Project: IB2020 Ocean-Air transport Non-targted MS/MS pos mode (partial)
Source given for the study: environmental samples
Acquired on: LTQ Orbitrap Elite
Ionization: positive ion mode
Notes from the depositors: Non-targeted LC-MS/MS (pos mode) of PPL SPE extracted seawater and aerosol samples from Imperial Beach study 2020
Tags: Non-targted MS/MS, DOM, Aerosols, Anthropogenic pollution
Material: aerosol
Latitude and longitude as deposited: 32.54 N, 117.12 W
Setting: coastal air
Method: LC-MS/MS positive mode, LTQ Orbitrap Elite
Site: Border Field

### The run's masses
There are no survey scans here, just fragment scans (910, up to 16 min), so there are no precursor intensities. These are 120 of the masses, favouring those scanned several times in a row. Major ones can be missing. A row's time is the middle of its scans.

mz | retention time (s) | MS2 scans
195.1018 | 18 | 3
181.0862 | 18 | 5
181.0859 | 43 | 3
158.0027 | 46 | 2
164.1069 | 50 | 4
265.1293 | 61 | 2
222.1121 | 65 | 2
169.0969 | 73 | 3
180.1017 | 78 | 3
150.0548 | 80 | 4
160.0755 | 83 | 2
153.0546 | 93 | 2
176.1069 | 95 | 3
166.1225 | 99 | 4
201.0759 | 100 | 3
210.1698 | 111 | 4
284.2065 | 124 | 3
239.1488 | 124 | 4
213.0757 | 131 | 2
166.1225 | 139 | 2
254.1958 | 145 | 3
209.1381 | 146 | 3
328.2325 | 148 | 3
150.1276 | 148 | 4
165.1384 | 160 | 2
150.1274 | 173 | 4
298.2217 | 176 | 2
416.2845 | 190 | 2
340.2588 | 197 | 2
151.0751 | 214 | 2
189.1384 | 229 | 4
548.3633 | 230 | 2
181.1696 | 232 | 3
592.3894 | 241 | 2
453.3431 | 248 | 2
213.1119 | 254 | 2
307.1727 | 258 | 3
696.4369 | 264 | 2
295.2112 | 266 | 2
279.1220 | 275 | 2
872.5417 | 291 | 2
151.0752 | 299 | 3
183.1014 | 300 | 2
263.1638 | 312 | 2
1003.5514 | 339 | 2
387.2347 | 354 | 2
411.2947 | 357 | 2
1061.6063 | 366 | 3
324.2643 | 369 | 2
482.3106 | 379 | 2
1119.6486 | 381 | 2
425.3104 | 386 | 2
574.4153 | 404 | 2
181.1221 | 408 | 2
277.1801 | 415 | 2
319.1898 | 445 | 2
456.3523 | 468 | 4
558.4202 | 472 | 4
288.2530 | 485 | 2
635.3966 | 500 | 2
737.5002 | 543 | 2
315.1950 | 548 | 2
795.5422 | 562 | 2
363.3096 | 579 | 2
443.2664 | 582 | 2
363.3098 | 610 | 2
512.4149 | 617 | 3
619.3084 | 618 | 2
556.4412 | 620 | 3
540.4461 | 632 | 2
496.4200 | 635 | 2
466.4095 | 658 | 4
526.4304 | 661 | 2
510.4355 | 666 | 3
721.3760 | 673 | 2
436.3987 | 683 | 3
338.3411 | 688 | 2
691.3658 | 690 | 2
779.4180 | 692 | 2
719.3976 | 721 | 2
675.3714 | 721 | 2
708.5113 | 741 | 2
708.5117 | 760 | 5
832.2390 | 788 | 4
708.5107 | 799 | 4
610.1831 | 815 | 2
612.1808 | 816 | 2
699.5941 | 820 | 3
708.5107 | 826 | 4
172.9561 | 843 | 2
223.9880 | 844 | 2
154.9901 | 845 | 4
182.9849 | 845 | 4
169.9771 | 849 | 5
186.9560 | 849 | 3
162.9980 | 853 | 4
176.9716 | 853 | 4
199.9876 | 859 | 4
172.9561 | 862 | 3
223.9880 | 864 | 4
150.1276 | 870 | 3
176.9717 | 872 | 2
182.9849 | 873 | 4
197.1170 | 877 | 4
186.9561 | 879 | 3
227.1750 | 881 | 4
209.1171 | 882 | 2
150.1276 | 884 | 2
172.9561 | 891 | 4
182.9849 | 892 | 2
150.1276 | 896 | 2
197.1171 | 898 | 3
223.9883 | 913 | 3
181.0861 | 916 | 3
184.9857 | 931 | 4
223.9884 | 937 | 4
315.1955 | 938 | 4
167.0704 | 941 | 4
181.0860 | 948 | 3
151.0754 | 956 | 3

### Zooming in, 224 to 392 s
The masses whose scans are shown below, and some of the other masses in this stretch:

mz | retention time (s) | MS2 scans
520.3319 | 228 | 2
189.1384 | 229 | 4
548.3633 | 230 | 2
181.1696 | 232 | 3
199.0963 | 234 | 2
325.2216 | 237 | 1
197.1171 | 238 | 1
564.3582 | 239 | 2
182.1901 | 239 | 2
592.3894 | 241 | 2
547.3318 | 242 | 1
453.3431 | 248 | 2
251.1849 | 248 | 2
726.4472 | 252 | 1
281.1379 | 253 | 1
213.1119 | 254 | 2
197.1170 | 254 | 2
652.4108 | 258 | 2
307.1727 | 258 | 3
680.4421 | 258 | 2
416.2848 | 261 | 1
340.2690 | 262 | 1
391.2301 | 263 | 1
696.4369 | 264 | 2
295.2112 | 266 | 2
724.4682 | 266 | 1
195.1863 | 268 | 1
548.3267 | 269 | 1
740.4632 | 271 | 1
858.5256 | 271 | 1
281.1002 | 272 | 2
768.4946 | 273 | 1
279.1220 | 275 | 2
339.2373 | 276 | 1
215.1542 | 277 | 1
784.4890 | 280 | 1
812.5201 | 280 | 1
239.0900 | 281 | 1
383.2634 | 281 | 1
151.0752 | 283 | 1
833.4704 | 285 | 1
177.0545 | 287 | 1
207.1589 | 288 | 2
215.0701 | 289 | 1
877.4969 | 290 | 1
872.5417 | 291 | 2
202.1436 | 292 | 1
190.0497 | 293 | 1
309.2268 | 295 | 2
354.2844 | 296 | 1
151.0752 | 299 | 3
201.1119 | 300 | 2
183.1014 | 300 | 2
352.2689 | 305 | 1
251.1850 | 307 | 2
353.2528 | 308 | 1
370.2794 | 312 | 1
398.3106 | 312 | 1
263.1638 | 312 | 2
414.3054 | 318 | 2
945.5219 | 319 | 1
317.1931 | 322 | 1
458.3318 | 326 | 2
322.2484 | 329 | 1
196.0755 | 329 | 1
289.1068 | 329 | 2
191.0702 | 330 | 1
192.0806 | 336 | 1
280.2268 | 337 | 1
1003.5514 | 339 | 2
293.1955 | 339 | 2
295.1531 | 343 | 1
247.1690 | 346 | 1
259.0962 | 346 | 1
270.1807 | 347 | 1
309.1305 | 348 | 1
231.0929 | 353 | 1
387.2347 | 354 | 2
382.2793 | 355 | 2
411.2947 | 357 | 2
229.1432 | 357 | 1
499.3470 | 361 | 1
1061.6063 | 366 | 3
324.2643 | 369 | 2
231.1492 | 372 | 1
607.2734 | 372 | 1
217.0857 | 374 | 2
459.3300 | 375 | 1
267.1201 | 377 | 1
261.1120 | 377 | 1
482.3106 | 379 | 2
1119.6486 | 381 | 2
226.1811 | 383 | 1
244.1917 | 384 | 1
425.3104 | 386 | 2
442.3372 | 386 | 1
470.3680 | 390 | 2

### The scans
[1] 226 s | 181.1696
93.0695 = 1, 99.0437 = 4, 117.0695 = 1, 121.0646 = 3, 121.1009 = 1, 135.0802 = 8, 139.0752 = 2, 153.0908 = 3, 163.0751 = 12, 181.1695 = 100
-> Fragments with one fitting formula: 121.1009 C9H13+, 93.0695 C7H9+.

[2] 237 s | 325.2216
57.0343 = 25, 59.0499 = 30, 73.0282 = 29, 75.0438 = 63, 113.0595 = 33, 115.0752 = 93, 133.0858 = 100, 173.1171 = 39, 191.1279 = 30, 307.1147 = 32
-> C15H33O7+; most likely C15H32O7 as [M+H]+. No structure assigned.
Possible structures for C15H32O7 [M+H]+ (probability):
- CC(O)COCC(COCC(C)OCC(C)O)OCC(C)O (0.12)
- CC(O)COC(C)COCC(O)COC(C)COC(C)CO (0.05)
- none of these (0.83)
Peaks:
- 191.1279 = C9H19O4+ (loss of C6H14O3)
- 173.1171 = C9H17O3+
- 133.0858 = C6H13O3+ (loss of C9H20O4)
- 115.0752 = C6H11O2+
- 113.0595 = C6H9O2+
- 75.0438 = C3H7O2+
- 73.0282 = C3H5O2+
- 59.0499 = C3H7O+

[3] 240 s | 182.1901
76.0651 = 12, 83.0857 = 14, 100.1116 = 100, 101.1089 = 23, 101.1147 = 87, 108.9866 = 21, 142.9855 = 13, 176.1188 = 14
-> The ion is C12H24N+. Much of the strong signal is not assigned to this ion.

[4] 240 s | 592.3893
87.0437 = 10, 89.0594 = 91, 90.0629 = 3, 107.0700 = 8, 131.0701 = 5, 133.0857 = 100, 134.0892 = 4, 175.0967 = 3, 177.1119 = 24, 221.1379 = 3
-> C26H58NO13+; most likely C26H54O13 as [M+NH4]+. No structure assigned.
Possible structures for C26H54O13 [M+NH4]+ (probability):
- CCOCCOCCOCCOCCOCCOCCOCCOCCOCCOCCOCCOCCO (0.43)
- OCCOCCOCCOCCOCCOCCCCOCCOCCOCCOCCOCCOCCO (0.05)
- none of these (0.52)
Peaks:
- 177.1119 = C8H17O4+
- 133.0857 = C6H13O3+
- 131.0701 = C6H11O3+
- 107.0700 = C4H11O3+
- 89.0594 = C4H9O2+
- 87.0437 = C4H7O2+

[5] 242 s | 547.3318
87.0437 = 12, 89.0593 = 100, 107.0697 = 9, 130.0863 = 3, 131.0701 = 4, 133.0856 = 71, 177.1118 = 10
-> Likely dodecaethylene glycol, OCCOCCOCCOCCOCCOCCOCCOCCOCCOCCOCCOCCO (C24H50O13, [M+H]+).
Possible structures for C24H50O13 [M+H]+ (probability):
- dodecaethylene glycol, OCCOCCOCCOCCOCCOCCOCCOCCOCCOCCOCCOCCO (0.84)
- none of these (0.16)
Peaks:
- 177.1118 = C8H17O4+
- 133.0856 = C6H13O3+
- 131.0701 = C6H11O3+
- 107.0697 = C4H11O3+
- 89.0593 = C4H9O2+
- 87.0437 = C4H7O2+

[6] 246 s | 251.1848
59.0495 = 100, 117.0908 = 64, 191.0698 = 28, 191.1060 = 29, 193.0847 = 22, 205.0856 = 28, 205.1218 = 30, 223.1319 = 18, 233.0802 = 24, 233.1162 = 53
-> C12H27O5+; most likely C12H26O5 as [M+H]+. No structure assigned.

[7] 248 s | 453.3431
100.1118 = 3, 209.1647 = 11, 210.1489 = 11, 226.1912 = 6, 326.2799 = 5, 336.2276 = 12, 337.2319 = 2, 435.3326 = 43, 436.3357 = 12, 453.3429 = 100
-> Tentatively O=C1CCCCC(=O)NCCCCCCNC(=O)CCCCC(=O)NCCCCCCN1 (C24H44N4O4, [M+H]+).
Possible structures for C24H44N4O4 [M+H]+ (probability):
- O=C1CCCCC(=O)NCCCCCCNC(=O)CCCCC(=O)NCCCCCCN1 (0.65)
- O=C1CCCCCNC(=O)CCCCCNC(=O)CCCCCNC(=O)CCCCCN1 (0.08)
- none of these (0.27)
Peaks:
- 453.3429 = precursor
- 435.3326 = C24H43N4O3+ (loss of H2O)
- 336.2276 = C18H30N3O3+ (loss of C6H15NO)
- 326.2799 = C18H36N3O2+ (loss of C6H9NO2)
- 226.1912 = C12H24N3O+
- 210.1489 = C12H20NO2+
- 209.1647 = C12H21N2O+
- 100.1118 = C6H14N+

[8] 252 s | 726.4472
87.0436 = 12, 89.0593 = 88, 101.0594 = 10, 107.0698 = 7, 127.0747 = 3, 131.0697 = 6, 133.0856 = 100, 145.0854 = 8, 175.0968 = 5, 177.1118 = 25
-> C31H68NO17+; most likely C31H64O17 as [M+NH4]+. No structure assigned. Likely class: Glycerolipids.
Possible structures for C31H64O17 [M+NH4]+ (probability):
- OCCOCCOCCOCCOCCOCCOCCOCC(O)COCCOCCOCCOCCOCCOCCOCCO (in silico) (0.07)
- OCCOCCOCCOCCOCCOCCOCCOCCOCC(O)COCCOCCOCCOCCOCCOCCO (in silico) (0.03)
- none of these (0.90)
Peaks:
- 177.1118 = C8H17O4+
- 175.0968 = C8H15O4+
- 145.0854 = C7H13O3+
- 133.0856 = C6H13O3+
- 131.0697 = C6H11O3+
- 107.0698 = C4H11O3+
- 101.0594 = C5H9O2+
- 89.0593 = C4H9O2+
- 87.0436 = C4H7O2+

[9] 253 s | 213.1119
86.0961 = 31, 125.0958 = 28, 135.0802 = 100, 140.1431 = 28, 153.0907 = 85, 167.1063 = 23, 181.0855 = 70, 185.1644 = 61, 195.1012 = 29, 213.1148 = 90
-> Neutral losses: H2O to 195.1012, CH4O to 181.0855, CH2O2 to 167.1063, C2H4O2 to 153.0907. Fragments with one fitting formula: 167.1063 C10H15O2+, 153.0907 C9H13O2+, 135.0802 C9H11O+, 125.0958 C8H13O+.

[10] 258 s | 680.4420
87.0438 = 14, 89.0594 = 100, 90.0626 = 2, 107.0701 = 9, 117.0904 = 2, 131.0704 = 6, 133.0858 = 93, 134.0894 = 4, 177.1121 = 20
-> C30H66NO15+; most likely C30H62O15 as [M+NH4]+. No structure assigned.
Possible structures for C30H62O15 [M+NH4]+ (probability):
- CCOCCOCCOCCOCCOCCOCCOCCOCCOCCOCCOCCOCCOCCOCCO (0.43)
- OCCOCCOCCOCCOCCOCCOCCCCOCCOCCOCCOCCOCCOCCOCCO (0.17)
- none of these (0.40)
Peaks:
- 177.1121 = C8H17O4+
- 133.0858 = C6H13O3+
- 131.0704 = C6H11O3+
- 107.0701 = C4H11O3+
- 89.0594 = C4H9O2+
- 87.0438 = C4H7O2+

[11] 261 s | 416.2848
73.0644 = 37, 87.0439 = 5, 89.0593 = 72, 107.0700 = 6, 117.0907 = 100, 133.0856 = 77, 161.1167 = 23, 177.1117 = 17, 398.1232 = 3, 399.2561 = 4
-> Likely 3,6,9,12,15,18,21,24-octaoxahexacosan-1-ol, CCOCCOCCOCCOCCOCCOCCOCCOCCO (C18H38O9, [M+NH4]+).
Possible structures for C18H38O9 [M+NH4]+ (probability):
- 3,6,9,12,15,18,21,24-octaoxahexacosan-1-ol, CCOCCOCCOCCOCCOCCOCCOCCOCCO (0.73)
- none of these (0.27)
Peaks:
- 177.1117 = C8H17O4+
- 161.1167 = C8H17O3+
- 133.0856 = C6H13O3+
- 117.0907 = C6H13O2+
- 107.0700 = C4H11O3+
- 89.0593 = C4H9O2+
- 87.0439 = C4H7O2+
- 73.0644 = C4H9O+

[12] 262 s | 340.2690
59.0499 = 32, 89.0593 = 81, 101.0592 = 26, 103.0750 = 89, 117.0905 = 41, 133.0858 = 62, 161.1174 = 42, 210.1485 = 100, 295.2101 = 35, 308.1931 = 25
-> Best ion formula, uncertain: C16H38NO6+.
Peaks:
- 295.2101 = C14H31O6+ (loss of C2H7N)
- 161.1174 = C8H17O3+
- 133.0858 = C6H13O3+
- 117.0905 = C6H13O2+
- 103.0750 = C5H11O2+
- 101.0592 = C5H9O2+
- 89.0593 = C4H9O2+
- 59.0499 = C3H7O+

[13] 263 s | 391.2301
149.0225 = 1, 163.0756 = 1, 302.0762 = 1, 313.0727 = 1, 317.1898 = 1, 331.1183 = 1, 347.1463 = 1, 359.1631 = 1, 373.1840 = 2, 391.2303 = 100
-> Best ion formula, uncertain: C17H36NaO8+. This ion alone may not settle the call.

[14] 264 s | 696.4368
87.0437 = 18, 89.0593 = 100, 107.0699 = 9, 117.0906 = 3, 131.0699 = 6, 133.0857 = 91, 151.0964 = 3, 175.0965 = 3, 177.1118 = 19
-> Likely HO-PEG15-OH, OCCOCCOCCOCCOCCOCCOCCOCCOCCOCCOCCOCCOCCOCCOCCO (C30H62O16, [M+NH4]+).
Possible structures for C30H62O16 [M+NH4]+ (probability):
- HO-PEG15-OH, OCCOCCOCCOCCOCCOCCOCCOCCOCCOCCOCCOCCOCCOCCOCCO (0.89)
- none of these (0.11)
Peaks:
- 177.1118 = C8H17O4+
- 133.0857 = C6H13O3+
- 131.0699 = C6H11O3+
- 107.0699 = C4H11O3+
- 89.0593 = C4H9O2+
- 87.0437 = C4H7O2+

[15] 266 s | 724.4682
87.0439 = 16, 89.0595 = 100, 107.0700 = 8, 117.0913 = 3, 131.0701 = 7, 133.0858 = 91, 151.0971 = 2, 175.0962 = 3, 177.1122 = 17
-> Best ion formula, uncertain: C32H70NO16+.
Possible structures for C32H66O16 [M+NH4]+ (probability):
- OCCOCCOCCOCCOCCOCCOCCOCCCCOCCOCCOCCOCCOCCOCCOCCO (in silico) (0.11)
- CCOCCOCCOCCOCCOCCOCCOCCOCCOCCOCCOCCOCCOCCOCCOCCO (0.04)
- none of these (0.85)
Peaks:
- 177.1122 = C8H17O4+
- 133.0858 = C6H13O3+
- 131.0701 = C6H11O3+
- 107.0700 = C4H11O3+
- 89.0595 = C4H9O2+
- 87.0439 = C4H7O2+

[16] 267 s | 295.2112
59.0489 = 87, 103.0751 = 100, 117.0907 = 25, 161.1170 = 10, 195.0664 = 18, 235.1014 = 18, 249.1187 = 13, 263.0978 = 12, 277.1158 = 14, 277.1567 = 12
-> C14H31O6+; most likely C14H30O6 as [M+H]+. No structure assigned. Likely class: Organooxygen compounds. A better scan would help confirm this.
Peaks:
- 161.1170 = C8H17O3+ (loss of C6H14O3)
- 117.0907 = C6H13O2+ (loss of C8H18O4)
- 103.0751 = C5H11O2+ (loss of C9H20O4)
- 59.0489 = C3H7O+

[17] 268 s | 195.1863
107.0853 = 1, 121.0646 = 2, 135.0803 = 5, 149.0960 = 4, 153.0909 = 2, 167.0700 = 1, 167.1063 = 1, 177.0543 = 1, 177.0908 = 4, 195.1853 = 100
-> Fragments with one fitting formula: 107.0853 C8H11+.

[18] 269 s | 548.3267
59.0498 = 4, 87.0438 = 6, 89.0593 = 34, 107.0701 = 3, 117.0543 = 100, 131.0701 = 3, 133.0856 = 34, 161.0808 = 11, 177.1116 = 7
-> Likely COC(=O)COCCOCCOCCOCCOCCOCCOCCOCCOCCOCCO (C23H46O13, [M+NH4]+). Likely class: Carboxylic acids and derivatives.
Possible structures for C23H46O13 [M+NH4]+ (probability):
- COC(=O)COCCOCCOCCOCCOCCOCCOCCOCCOCCOCCO (0.73)
- O=C(O)CCOCCOCCOCCOCCOCCOCCOCCOCCOCCOCCO (0.04)
- none of these (0.23)
Peaks:
- 177.1116 = C8H17O4+
- 161.0808 = C7H13O4+
- 133.0856 = C6H13O3+
- 117.0543 = C5H9O3+
- 89.0593 = C4H9O2+
- 87.0438 = C4H7O2+

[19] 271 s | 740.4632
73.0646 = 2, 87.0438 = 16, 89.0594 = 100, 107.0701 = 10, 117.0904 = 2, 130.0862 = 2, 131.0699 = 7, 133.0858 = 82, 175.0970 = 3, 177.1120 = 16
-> Likely HO-PEG16-OH, OCCOCCOCCOCCOCCOCCOCCOCCOCCOCCOCCOCCOCCOCCOCCOCCO (C32H66O17, [M+NH4]+).
Possible structures for C32H66O17 [M+NH4]+ (probability):
- HO-PEG16-OH, OCCOCCOCCOCCOCCOCCOCCOCCOCCOCCOCCOCCOCCOCCOCCOCCO (0.84)
- none of these (0.16)
Peaks:
- 177.1120 = C8H17O4+
- 133.0858 = C6H13O3+
- 131.0699 = C6H11O3+
- 107.0701 = C4H11O3+
- 89.0594 = C4H9O2+
- 87.0438 = C4H7O2+

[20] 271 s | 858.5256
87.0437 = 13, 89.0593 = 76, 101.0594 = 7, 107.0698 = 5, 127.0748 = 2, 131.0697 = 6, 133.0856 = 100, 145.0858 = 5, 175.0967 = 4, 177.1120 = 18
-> Best ion formula, uncertain: C37H80NO20+.
Peaks:
- 177.1120 = C8H17O4+
- 145.0858 = C7H13O3+
- 133.0856 = C6H13O3+
- 131.0697 = C6H11O3+
- 107.0698 = C4H11O3+
- 101.0594 = C5H9O2+
- 89.0593 = C4H9O2+
- 87.0437 = C4H7O2+

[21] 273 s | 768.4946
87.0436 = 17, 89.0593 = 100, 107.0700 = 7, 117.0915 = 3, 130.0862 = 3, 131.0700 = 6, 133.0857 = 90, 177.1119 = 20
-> C34H74NO17+; most likely C34H70O17 as [M+NH4]+. No structure assigned.
Possible structures for C34H70O17 [M+NH4]+ (probability):
- CCC(CO)(COCCOCCOCCOCCOCCOCCOCCO)COCCOCCOCCOCCOCCOCCOCCO (in silico) (0.07)
- CCC(COCCOCCOCCOCCO)(COCCOCCOCCOCCOCCO)COCCOCCOCCOCCOCCO (in silico) (0.04)
- none of these (0.89)
Peaks:
- 177.1119 = C8H17O4+
- 133.0857 = C6H13O3+
- 131.0700 = C6H11O3+
- 107.0700 = C4H11O3+
- 89.0593 = C4H9O2+
- 87.0436 = C4H7O2+

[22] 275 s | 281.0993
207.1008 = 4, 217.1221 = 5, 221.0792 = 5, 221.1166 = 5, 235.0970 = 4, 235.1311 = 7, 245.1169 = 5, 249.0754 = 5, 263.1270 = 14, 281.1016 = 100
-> Best ion formula, uncertain: C14H17O6+.

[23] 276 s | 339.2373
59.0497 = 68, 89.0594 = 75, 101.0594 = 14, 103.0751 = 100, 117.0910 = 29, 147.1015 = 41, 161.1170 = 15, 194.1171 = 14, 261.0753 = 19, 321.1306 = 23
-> C16H35O7+; most likely C16H34O7 as [M+H]+. No structure assigned. Likely class: Organooxygen compounds.
Peaks:
- 161.1170 = C8H17O3+ (loss of C8H18O4)
- 147.1015 = C7H15O3+ (loss of C9H20O4)
- 117.0910 = C6H13O2+
- 103.0751 = C5H11O2+
- 101.0594 = C5H9O2+
- 89.0594 = C4H9O2+
- 59.0497 = C3H7O+

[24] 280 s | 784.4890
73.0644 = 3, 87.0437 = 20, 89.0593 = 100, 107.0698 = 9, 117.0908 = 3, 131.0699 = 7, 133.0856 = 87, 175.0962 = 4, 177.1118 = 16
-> Likely HO-PEG17-OH, OCCOCCOCCOCCOCCOCCOCCOCCOCCOCCOCCOCCOCCOCCOCCOCCOCCO (C34H70O18, [M+NH4]+).
Possible structures for C34H70O18 [M+NH4]+ (probability):
- HO-PEG17-OH, OCCOCCOCCOCCOCCOCCOCCOCCOCCOCCOCCOCCOCCOCCOCCOCCOCCO (0.87)
- none of these (0.13)
Peaks:
- 177.1118 = C8H17O4+
- 133.0856 = C6H13O3+
- 131.0699 = C6H11O3+
- 107.0698 = C4H11O3+
- 89.0593 = C4H9O2+
- 87.0437 = C4H7O2+

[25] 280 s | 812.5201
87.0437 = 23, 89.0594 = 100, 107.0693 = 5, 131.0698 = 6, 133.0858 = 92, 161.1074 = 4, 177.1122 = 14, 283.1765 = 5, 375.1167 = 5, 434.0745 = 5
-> C36H78NO18+; most likely C36H74O18 as [M+NH4]+. No structure assigned.
Peaks:
- 177.1122 = C8H17O4+
- 133.0858 = C6H13O3+
- 131.0698 = C6H11O3+
- 107.0693 = C4H11O3+
- 89.0594 = C4H9O2+
- 87.0437 = C4H7O2+

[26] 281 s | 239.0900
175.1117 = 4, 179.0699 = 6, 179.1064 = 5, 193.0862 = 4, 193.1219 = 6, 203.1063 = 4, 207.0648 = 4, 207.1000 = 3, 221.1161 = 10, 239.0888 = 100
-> Neutral losses: CH4O to 207.0648, C2H4O2 to 179.0699.

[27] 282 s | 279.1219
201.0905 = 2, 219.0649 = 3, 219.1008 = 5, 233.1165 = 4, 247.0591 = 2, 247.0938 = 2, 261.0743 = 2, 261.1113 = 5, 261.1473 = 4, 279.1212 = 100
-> Ion C15H19O5+; neutral C15H18O5, RDBE 7; structure open.
Peaks:
- 279.1212 = precursor
- 261.1113 = C15H17O4+ (loss of H2O)
- 233.1165 = C14H17O3+ (loss of CH2O2)
- 219.1008 = C13H15O3+ (loss of C2H4O2)
- 219.0649 = C12H11O4+ (loss of C3H8O)
- 201.0905 = C13H13O2+ (loss of C2H6O3)

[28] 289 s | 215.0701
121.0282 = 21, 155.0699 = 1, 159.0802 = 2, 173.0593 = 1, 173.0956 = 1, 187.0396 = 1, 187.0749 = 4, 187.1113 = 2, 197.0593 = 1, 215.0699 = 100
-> The ion is C13H11O3+.
Peaks:
- 215.0699 = precursor
- 197.0593 = C13H9O2+ (loss of H2O)
- 187.0749 = C12H11O2+ (loss of CO)
- 173.0593 = C11H9O2+ (loss of C2H2O)
- 159.0802 = C11H11O+ (loss of C2O2)
- 121.0282 = C7H5O2+ (loss of C6H6O)

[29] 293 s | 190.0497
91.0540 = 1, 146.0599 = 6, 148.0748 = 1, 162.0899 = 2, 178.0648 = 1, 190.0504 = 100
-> C10H8NO3+; most likely C10H7NO3 as [M+H]+. No structure assigned.
Possible structures for C10H7NO3 [M+H]+ (probability):
- O=C(O)c1ccc(O)c2ncccc12 (0.17)
- none of these (0.83)
Peaks:
- 190.0504 = precursor
- 146.0599 = C9H8NO+ (loss of CO2)
- 91.0540 = C7H7+ (loss of C3HNO3)

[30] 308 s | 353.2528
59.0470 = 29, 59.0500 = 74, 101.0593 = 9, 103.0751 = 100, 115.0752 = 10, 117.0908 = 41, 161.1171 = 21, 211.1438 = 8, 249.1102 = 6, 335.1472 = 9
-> C17H37O7+; most likely C17H36O7 as [M+H]+. No structure assigned.
Possible structures for C17H36O7 [M+H]+ (probability):
- CC(O)COC(C)COC(C)COC(C)COC(C)COC(C)O (0.09)
- CC(O)COC(C)COC(C)COC(C)COC(C)COCCO (in silico) (0.03)
- none of these (0.88)
Peaks:
- 161.1171 = C8H17O3+ (loss of C9H20O4)
- 117.0908 = C6H13O2+
- 115.0752 = C6H11O2+
- 103.0751 = C5H11O2+
- 101.0593 = C5H9O2+
- 59.0500 = C3H7O+

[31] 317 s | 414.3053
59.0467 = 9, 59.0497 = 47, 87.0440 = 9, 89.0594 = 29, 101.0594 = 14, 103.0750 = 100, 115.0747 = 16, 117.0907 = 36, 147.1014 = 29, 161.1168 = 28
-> C19H44NO8+; most likely C19H40O8 as [M+NH4]+. No structure assigned.
Peaks:
- 161.1168 = C8H17O3+
- 147.1014 = C7H15O3+
- 117.0907 = C6H13O2+
- 115.0747 = C6H11O2+
- 103.0750 = C5H11O2+
- 101.0594 = C5H9O2+
- 89.0594 = C4H9O2+
- 87.0440 = C4H7O2+
- 59.0497 = C3H7O+

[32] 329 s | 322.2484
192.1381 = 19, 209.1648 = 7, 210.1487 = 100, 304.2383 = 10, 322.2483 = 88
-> C18H32N3O2+; most likely C18H31N3O2 as [M+H]+. No structure assigned.
Peaks:
- 322.2483 = precursor
- 304.2383 = C18H30N3O+ (loss of H2O)
- 210.1487 = C12H20NO2+ (loss of C6H12N2)
- 209.1648 = C12H21N2O+ (loss of C6H11NO)
- 192.1381 = C12H18NO+ (loss of C6H14N2O)

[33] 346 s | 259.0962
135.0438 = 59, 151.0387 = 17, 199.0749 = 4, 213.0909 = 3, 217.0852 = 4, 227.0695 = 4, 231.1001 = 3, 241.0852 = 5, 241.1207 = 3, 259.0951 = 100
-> The ion is C15H15O4+.
Peaks:
- 259.0951 = precursor
- 241.0852 = C15H13O3+ (loss of H2O)
- 231.1001 = C14H15O3+ (loss of CO)
- 227.0695 = C14H11O3+ (loss of CH4O)
- 217.0852 = C13H13O3+ (loss of C2H2O)
- 213.0909 = C14H13O2+ (loss of CH2O2)
- 199.0749 = C13H11O2+ (loss of C2H4O2)
- 151.0387 = C8H7O3+ (loss of C7H8O)
- 135.0438 = C8H7O2+ (loss of C7H8O2)

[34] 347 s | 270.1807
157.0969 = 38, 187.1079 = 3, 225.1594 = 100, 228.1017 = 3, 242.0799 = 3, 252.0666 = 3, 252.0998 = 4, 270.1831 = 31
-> C13H24N3O3+; most likely C13H23N3O3 as [M+H]+. No structure assigned.
Peaks:
- 270.1831 = precursor
- 225.1594 = C12H21N2O2+ (loss of CH3NO)
- 157.0969 = C7H13N2O2+ (loss of C6H11NO)

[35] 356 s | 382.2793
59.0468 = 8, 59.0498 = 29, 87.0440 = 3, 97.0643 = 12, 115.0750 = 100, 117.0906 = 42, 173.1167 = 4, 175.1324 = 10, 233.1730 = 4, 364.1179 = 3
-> C18H40NO7+; most likely C18H36O7 as [M+NH4]+. No structure assigned.
Possible structures for C18H36O7 [M+NH4]+ (probability):
- CC(O)COC(C)COC(C)COC(C)COC(C)COCC1CO1 (in silico) (0.07)
- CC(O)COC(C)COCC(C)OCC(C)OCC1COC(C)(C)O1 (0.04)
- CC(=O)COCC(C)OCC(C)OCC(C)OCC(C)OCC(C)O (in silico) (0.03)
- none of these (0.86)
Peaks:
- 175.1324 = C9H19O3+
- 173.1167 = C9H17O3+
- 117.0906 = C6H13O2+
- 115.0750 = C6H11O2+
- 97.0643 = C6H9O+
- 59.0498 = C3H7O+

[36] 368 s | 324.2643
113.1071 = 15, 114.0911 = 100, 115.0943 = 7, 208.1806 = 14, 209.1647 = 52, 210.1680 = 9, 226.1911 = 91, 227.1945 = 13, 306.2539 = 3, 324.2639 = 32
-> C18H34N3O2+; most likely C18H33N3O2 as [M+H]+. No structure assigned.
Possible structures for C18H33N3O2 [M+H]+ (probability):
- CCCCCC(=O)NCCCCCC(=O)NCCCCCC#N (in silico) (0.10)
- none of these (0.90)
Peaks:
- 324.2639 = precursor
- 226.1911 = C12H24N3O+ (loss of C6H10O)
- 209.1647 = C12H21N2O+ (loss of C6H13NO)
- 208.1806 = C12H22N3+ (loss of C6H12O2)
- 114.0911 = C6H12NO+
- 113.1071 = C6H13N2+

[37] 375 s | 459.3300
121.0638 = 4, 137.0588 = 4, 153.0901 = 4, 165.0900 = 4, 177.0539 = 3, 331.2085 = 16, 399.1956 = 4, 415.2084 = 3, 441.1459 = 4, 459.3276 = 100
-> Not annotated.

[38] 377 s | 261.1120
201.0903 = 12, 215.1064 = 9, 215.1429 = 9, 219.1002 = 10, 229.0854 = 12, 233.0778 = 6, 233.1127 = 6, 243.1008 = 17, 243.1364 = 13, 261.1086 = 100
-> Best ion formula, uncertain: C15H17O4+. A better scan would help confirm this.
Peaks:
- 261.1086 = precursor
- 243.1008 = C15H15O3+ (loss of H2O)
- 229.0854 = C14H13O3+ (loss of CH4O)
- 219.1002 = C13H15O3+ (loss of C2H2O)
- 215.1064 = C14H15O2+ (loss of CH2O2)
- 201.0903 = C13H13O2+ (loss of C2H4O2)

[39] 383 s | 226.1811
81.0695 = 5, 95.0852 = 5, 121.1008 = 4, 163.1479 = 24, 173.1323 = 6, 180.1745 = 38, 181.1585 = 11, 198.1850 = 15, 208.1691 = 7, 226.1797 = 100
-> Neutral losses: CO to 198.1850, CH3NO to 181.1585, CH2O2 to 180.1745. Fragments with one fitting formula: 163.1479 C12H19+, 121.1008 C9H13+, 95.0852 C7H11+, 81.0695 C6H9+.

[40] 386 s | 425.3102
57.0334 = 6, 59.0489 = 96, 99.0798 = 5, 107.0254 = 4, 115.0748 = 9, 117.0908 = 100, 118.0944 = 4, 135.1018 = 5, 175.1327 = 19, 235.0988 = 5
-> C21H44O8, [M+H]+: PPG (7) or an isomer (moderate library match). CC(O)COC(C)COC(C)COC(C)COC(C)COC(C)COC(C)CO.
Peaks:
- 175.1327 = C9H19O3+
- 117.0908 = C6H13O2+
- 115.0748 = C6H11O2+
- 99.0798 = C6H11O+
- 59.0489 = C3H7O+
- 57.0334 = C3H5O+

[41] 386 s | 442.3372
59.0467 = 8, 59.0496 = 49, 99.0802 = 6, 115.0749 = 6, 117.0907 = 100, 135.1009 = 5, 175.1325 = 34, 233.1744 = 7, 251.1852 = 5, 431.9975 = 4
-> Comes out with scan 40, and the two masses fit one molecule, C21H44O8, as [M+H]+ there and [M+NH4]+ here. Tentatively PPG (7), CC(O)COC(C)COC(C)COC(C)COC(C)COC(C)COC(C)CO (C21H44O8, [M+NH4]+). Likely class: Organooxygen compounds.
Possible structures for C21H44O8 [M+NH4]+ (probability):
- PPG (7), CC(O)COC(C)COC(C)COC(C)COC(C)COC(C)COC(C)CO (0.50)
- CC(O)COCC(C)OCC(C)OCC(C)OCC(C)OCC(C)OCC(C)O (0.06)
- none of these (0.44)
Peaks:
- 251.1852 = C12H27O5+ (loss of C9H21NO3)
- 233.1744 = C12H25O4+
- 175.1325 = C9H19O3+
- 135.1009 = C6H15O3+
- 117.0907 = C6H13O2+
- 115.0749 = C6H11O2+
- 99.0802 = C6H11O+
- 59.0496 = C3H7O+

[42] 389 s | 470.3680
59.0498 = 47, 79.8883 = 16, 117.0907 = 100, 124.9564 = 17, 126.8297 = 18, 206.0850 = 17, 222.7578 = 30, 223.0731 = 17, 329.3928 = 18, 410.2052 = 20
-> The ion is C23H52NO8+. A better scan would help confirm this.

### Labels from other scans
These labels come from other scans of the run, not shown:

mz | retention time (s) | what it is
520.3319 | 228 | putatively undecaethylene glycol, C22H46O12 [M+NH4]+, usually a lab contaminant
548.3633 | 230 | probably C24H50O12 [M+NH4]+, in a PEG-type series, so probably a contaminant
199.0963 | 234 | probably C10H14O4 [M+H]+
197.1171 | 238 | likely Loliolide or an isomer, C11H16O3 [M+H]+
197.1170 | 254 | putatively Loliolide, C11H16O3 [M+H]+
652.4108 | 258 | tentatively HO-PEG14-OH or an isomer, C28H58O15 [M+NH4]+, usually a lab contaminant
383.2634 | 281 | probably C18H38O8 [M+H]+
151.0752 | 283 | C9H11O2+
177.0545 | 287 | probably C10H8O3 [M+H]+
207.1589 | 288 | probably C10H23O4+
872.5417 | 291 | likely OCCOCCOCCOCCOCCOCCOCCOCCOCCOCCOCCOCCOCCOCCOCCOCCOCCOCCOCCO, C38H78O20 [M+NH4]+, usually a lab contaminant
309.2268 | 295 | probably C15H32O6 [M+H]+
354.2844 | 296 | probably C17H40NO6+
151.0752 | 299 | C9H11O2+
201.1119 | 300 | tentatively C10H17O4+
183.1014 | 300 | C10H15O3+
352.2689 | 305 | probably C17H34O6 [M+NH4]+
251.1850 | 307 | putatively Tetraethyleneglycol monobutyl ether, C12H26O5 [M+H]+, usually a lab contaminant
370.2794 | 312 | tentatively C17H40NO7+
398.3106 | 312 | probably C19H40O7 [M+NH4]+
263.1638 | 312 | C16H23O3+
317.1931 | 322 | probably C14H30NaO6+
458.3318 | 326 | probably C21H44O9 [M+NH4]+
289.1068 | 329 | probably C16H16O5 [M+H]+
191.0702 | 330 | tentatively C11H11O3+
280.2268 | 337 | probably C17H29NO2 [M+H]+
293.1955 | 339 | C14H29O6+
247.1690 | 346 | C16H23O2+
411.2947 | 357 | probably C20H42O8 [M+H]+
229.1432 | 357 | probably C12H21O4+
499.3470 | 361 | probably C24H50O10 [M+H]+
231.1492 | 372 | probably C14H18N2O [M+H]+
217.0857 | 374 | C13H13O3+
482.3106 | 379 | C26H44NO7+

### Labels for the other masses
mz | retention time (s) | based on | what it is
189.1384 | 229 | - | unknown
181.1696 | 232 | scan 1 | unknown
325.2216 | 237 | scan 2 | probably C15H32O7 [M+H]+
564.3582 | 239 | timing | probably [M+NH4]+ of the molecule that gives 547.3318 (likely dodecaethylene glycol), usually a lab contaminant
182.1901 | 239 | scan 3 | probably C12H24N+ (the spectrum may be mixed)
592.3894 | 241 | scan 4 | probably C26H54O13 [M+NH4]+, in a PEG-type series, so probably a contaminant
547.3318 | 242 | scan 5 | likely dodecaethylene glycol, C24H50O13 [M+H]+, usually a lab contaminant
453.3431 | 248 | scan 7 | tentatively O=C1CCCCC(=O)NCCCCCCNC(=O)CCCCC(=O)NCCCCCCN1, C24H44N4O4 [M+H]+, usually a lab contaminant
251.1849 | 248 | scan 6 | probably C12H26O5 [M+H]+
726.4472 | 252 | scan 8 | probably C31H64O17 [M+NH4]+
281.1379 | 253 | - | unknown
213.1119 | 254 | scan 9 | unknown
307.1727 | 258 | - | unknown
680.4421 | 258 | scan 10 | probably C30H62O15 [M+NH4]+, in a PEG-type series, so probably a contaminant
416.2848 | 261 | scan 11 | likely 3,6,9,12,15,18,21,24-octaoxahexacosan-1-ol, C18H38O9 [M+NH4]+, usually a lab contaminant
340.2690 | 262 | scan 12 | tentatively C16H38NO6+
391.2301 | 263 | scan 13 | tentatively C17H36NaO8+
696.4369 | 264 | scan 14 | likely HO-PEG15-OH, C30H62O16 [M+NH4]+, usually a lab contaminant
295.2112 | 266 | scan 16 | probably C14H30O6 [M+H]+
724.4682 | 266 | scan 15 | tentatively C32H70NO16+, in a PEG-type series, so probably a contaminant
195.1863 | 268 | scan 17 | unknown
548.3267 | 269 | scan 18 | likely COC(=O)COCCOCCOCCOCCOCCOCCOCCOCCOCCOCCO, C23H46O13 [M+NH4]+, usually a lab contaminant
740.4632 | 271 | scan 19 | likely HO-PEG16-OH, C32H66O17 [M+NH4]+, usually a lab contaminant
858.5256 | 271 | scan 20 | tentatively C37H80NO20+
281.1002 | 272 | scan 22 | tentatively C14H17O6+
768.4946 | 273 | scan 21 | probably C34H70O17 [M+NH4]+, in a PEG-type series, so probably a contaminant
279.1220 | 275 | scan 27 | C15H19O5+
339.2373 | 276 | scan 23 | probably C16H34O7 [M+H]+
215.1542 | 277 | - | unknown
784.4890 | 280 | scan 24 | likely HO-PEG17-OH, C34H70O18 [M+NH4]+, usually a lab contaminant
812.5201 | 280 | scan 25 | probably C36H74O18 [M+NH4]+, in a PEG-type series, so probably a contaminant
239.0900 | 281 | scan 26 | unknown
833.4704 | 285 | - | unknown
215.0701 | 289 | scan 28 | C13H11O3+
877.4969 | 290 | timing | probably [M+Na]+ of the molecule that gives 872.5417 (C38H78O20), usually a lab contaminant
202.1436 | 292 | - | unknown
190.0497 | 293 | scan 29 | probably C10H7NO3 [M+H]+
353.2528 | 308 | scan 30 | probably C17H36O7 [M+H]+
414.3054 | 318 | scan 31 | probably C19H40O8 [M+NH4]+
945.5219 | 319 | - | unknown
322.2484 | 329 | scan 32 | probably C18H31N3O2 [M+H]+
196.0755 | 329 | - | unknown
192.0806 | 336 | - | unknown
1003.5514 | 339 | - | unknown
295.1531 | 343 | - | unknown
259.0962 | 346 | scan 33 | C15H15O4+
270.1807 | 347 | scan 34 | probably C13H23N3O3 [M+H]+
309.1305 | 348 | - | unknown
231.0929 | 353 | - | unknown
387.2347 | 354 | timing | probably [M+Na]+ of the molecule that gives 382.2793 (C18H36O7)
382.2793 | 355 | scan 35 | probably C18H36O7 [M+NH4]+
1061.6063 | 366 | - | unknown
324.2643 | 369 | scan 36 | probably C18H33N3O2 [M+H]+
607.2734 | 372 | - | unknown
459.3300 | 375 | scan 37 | unknown
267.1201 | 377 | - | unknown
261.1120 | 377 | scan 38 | tentatively C15H17O4+
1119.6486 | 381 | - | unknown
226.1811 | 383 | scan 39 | unknown
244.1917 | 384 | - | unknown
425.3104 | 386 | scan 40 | tentatively PPG (7) or an isomer, C21H44O8 [M+H]+, usually a lab contaminant
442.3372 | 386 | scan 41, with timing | probably [M+NH4]+ of the molecule that gives 425.3104 (tentatively PPG (7) or an isomer), usually a lab contaminant
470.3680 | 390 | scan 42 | probably C23H52NO8+

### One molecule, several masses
- At 242 s, 2 masses probably come from one molecule, likely dodecaethylene glycol (C24H50O13), usually a lab contaminant: 547.3318 [M+H]+ and 564.3582 [M+NH4]+.
- At 291 s, 2 masses probably come from one molecule, likely OCCOCCOCCOCCOCCOCCOCCOCCOCCOCCOCCOCCOCCOCCOCCOCCOCCOCCOCCO (C38H78O20), usually a lab contaminant: 872.5417 [M+NH4]+ and 877.4969 [M+Na]+.
- At 355 s, 2 masses probably come from one molecule, C18H36O7: 382.2793 [M+NH4]+ and 387.2347 [M+Na]+.
- At 386 s, 2 masses probably come from one molecule, tentatively PPG (7) or an isomer (C21H44O8), usually a lab contaminant: 425.3104 [M+H]+ and 442.3372 [M+NH4]+.